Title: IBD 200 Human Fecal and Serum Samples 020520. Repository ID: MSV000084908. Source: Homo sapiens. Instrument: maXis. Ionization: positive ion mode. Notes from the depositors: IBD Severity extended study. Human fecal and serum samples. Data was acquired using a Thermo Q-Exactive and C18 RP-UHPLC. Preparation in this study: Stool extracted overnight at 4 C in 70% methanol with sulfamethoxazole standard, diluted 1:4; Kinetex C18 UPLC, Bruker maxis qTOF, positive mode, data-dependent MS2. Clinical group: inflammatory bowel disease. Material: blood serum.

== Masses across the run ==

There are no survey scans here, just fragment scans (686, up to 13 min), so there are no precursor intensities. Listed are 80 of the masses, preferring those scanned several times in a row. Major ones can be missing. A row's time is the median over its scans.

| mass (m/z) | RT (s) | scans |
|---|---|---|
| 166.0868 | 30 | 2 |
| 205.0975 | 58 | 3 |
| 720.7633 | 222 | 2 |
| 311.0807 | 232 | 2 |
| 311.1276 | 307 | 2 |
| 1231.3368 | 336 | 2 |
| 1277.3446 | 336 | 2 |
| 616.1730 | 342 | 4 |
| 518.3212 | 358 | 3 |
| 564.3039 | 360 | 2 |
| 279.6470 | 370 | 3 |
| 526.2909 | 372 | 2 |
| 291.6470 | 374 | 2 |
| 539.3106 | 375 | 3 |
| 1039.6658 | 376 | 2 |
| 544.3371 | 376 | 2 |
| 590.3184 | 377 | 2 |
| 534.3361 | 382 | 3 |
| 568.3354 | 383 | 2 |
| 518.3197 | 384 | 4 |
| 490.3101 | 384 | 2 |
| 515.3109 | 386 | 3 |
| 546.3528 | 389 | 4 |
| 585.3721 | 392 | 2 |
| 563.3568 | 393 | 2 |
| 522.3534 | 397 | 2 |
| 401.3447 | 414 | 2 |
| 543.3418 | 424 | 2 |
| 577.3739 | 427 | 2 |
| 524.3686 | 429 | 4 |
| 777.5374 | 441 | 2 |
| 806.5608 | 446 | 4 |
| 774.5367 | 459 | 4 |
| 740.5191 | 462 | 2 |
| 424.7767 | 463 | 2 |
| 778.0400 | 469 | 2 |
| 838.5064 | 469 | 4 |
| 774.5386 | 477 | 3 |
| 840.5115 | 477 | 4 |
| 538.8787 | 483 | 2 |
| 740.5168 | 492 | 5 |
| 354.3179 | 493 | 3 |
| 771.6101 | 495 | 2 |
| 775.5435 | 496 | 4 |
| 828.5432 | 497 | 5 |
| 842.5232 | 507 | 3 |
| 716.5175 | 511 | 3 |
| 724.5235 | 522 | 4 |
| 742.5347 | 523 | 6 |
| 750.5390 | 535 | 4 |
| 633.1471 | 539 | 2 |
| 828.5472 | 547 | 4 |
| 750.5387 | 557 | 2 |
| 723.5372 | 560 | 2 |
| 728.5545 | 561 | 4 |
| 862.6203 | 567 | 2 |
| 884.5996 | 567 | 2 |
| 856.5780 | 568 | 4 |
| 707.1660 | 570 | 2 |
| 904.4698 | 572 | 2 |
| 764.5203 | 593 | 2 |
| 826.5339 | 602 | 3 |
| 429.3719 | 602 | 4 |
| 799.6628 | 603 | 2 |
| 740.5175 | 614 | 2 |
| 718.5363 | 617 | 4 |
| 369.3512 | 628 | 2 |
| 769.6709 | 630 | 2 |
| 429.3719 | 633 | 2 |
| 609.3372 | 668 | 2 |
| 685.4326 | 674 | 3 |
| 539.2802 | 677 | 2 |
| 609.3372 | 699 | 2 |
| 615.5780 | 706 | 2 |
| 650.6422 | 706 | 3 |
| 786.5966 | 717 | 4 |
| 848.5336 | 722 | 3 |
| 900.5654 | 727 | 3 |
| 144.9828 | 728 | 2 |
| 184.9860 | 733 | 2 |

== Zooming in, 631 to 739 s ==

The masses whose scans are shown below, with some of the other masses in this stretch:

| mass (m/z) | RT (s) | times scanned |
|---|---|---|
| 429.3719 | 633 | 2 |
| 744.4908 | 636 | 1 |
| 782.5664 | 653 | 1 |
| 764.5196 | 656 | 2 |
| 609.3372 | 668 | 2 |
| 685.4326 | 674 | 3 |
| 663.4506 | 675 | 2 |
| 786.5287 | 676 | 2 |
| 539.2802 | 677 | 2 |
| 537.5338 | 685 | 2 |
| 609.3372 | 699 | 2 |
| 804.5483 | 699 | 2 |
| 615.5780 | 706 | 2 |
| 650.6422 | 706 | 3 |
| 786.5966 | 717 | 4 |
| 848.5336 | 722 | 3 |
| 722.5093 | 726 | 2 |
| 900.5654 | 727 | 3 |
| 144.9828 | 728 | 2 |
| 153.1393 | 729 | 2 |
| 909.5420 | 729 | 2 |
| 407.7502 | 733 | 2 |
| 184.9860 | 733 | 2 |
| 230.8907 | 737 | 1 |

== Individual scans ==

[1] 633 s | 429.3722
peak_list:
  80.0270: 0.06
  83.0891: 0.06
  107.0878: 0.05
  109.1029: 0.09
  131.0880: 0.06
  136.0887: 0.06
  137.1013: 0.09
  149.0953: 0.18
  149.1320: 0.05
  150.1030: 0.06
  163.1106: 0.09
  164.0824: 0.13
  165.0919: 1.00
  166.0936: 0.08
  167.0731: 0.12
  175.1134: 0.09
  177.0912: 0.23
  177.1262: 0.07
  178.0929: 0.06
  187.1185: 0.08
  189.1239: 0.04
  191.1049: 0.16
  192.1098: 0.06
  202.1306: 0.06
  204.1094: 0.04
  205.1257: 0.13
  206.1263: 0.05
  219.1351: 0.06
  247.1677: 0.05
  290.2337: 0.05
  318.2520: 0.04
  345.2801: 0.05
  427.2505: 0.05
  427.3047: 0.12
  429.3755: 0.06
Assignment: Ion formula C29H49O2+; adduct and structure open. A better scan would help confirm this.

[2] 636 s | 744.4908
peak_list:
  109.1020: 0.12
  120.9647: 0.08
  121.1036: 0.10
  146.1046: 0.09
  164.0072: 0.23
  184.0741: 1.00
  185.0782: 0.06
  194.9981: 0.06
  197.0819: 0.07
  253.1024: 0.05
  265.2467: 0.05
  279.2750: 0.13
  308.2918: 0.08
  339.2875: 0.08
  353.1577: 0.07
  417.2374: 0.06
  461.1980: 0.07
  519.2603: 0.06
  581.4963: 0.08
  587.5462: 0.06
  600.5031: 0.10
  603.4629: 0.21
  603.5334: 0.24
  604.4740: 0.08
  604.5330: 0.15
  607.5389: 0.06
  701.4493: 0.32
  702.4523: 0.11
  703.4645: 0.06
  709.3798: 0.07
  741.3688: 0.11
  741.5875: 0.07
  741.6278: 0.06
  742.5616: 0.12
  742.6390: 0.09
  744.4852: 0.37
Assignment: Best ion formula, uncertain: C41H72NNaO7P+.
Assigned peaks: m/z 701.4493 C38H65NNaO7P+• | m/z 197.0819 C10H13O4+ | m/z 109.1020 C8H13+

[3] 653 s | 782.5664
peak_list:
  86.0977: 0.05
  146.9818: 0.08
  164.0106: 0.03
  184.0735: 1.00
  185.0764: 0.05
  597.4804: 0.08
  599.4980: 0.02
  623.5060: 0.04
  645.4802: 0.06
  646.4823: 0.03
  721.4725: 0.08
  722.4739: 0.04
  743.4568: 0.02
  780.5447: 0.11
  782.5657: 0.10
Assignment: Best ion formula, uncertain: C44H81NO8P+. Class: Glycerophospholipids.
Assigned peaks: m/z 86.0977 C5H12N+

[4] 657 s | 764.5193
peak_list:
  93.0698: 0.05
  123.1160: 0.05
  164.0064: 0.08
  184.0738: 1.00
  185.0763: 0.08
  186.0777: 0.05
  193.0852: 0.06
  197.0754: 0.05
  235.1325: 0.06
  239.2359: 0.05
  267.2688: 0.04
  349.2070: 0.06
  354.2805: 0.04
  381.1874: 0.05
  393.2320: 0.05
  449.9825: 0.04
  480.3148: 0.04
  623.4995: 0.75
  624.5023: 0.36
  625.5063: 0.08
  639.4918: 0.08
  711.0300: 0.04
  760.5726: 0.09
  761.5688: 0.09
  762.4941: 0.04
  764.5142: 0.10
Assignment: Ion formula C43H75NO8P+; adduct and structure open. Class: Glycerophospholipids. A better scan would help confirm this.
Assigned peaks: m/z 480.3148 C23H47NO7P+ | m/z 93.0698 C7H9+

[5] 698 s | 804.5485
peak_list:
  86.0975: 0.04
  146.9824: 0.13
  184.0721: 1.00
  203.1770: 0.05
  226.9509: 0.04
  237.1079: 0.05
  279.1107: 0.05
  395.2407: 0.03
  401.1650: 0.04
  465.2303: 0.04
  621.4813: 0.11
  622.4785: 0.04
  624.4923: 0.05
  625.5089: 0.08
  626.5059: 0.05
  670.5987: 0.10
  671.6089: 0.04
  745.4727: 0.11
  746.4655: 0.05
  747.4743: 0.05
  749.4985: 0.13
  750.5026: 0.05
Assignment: Ion C46H79NO8P+, likely [M+H]+ of C46H78NO8P; structure open.

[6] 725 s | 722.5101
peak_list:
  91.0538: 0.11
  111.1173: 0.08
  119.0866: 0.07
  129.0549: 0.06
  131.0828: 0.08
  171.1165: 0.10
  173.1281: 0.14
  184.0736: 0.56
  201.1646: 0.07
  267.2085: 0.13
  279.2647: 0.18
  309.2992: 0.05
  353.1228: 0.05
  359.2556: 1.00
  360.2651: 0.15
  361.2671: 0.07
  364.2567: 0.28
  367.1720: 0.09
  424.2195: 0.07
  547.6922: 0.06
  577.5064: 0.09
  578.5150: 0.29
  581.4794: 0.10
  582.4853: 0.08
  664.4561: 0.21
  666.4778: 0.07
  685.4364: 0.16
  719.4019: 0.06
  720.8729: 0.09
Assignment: The ion is best explained as C41H73NO7P+.
Assigned peaks: m/z 664.4561 C38H65O7P+• | m/z 201.1646 C15H21+ | m/z 129.0549 C6H9O3+ | m/z 119.0866 C9H11+ | m/z 111.1173 C8H15+

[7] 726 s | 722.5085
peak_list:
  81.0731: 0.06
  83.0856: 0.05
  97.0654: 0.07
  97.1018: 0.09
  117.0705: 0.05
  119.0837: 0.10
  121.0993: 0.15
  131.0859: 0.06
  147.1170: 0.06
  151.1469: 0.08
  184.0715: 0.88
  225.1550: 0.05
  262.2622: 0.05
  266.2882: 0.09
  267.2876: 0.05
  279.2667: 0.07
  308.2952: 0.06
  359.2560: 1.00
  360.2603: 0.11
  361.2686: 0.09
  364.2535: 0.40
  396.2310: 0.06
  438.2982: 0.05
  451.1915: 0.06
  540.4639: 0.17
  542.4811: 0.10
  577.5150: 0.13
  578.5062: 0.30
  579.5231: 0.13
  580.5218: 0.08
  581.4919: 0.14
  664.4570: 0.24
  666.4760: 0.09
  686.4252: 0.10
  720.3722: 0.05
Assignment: Best ion formula, uncertain: C41H73NO7P+. Another ion of the same compound would help confirm this.

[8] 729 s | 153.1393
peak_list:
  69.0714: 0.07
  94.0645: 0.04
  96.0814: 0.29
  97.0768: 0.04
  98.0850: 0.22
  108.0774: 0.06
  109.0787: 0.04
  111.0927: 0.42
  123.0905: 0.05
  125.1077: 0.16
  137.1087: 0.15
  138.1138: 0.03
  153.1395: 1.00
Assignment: Ion formula C9H17N2+; adduct and structure open. Class: Azepanes.
Assigned peaks: m/z 153.1395 precursor | m/z 137.1087 C8H13N2+ (CH4 lost) | m/z 125.1077 C7H13N2+ (C2H4 lost) | m/z 111.0927 C6H11N2+ (C3H6 lost) | m/z 97.0768 C5H9N2+ (C4H8 lost) | m/z 96.0814 C6H10N+ (C3H7N lost) | m/z 69.0714 C5H9+ (C4H8N2 lost)

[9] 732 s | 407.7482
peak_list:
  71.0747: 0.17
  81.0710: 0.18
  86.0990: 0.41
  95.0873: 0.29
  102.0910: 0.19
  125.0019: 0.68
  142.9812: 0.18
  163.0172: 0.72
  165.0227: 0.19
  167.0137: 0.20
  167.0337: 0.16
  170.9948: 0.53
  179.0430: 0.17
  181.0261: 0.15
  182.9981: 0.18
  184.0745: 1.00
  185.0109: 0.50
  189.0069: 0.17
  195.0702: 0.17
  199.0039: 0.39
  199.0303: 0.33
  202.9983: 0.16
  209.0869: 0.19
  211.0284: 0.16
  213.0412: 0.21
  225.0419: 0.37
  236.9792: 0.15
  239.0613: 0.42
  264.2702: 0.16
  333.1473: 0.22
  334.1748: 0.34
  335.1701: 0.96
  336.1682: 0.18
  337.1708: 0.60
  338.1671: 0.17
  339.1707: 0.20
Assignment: Fragments with one fitting formula: 95.0873 C7H11+, 81.0710 C6H9+.

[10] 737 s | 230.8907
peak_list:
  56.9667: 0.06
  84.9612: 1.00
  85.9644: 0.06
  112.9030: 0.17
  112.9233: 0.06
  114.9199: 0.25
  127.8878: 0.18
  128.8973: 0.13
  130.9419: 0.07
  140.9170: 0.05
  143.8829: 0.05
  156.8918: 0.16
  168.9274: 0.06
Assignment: Likely inorganic or metal-containing ion.

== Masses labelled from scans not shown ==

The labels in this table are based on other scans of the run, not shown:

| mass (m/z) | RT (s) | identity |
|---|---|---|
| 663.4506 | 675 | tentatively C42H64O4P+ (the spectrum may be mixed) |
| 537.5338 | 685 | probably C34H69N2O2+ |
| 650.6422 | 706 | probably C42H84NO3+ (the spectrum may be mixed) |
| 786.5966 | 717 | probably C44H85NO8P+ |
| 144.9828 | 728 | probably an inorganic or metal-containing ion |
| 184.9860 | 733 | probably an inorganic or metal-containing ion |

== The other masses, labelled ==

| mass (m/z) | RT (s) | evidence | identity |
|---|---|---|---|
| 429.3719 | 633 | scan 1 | probably C29H49O2+ |
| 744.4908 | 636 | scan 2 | tentatively C41H72NNaO7P+ |
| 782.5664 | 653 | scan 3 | tentatively C44H81NO8P+ |
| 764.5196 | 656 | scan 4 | probably C43H75NO8P+ |
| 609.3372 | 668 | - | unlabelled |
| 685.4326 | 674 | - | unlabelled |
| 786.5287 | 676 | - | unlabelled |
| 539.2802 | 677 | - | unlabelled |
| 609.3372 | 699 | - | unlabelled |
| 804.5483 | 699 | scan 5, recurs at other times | probably C46H78NO8P [M+H]+ (perhaps background, or a peak's tail) |
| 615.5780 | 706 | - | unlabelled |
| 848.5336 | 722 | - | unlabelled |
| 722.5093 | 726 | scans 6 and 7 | C41H73NO7P+ |
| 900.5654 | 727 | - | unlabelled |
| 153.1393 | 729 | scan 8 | C9H17N2+ |
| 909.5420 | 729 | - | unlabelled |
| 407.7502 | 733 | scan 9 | unlabelled |
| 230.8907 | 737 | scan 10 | probably an inorganic or metal-containing ion |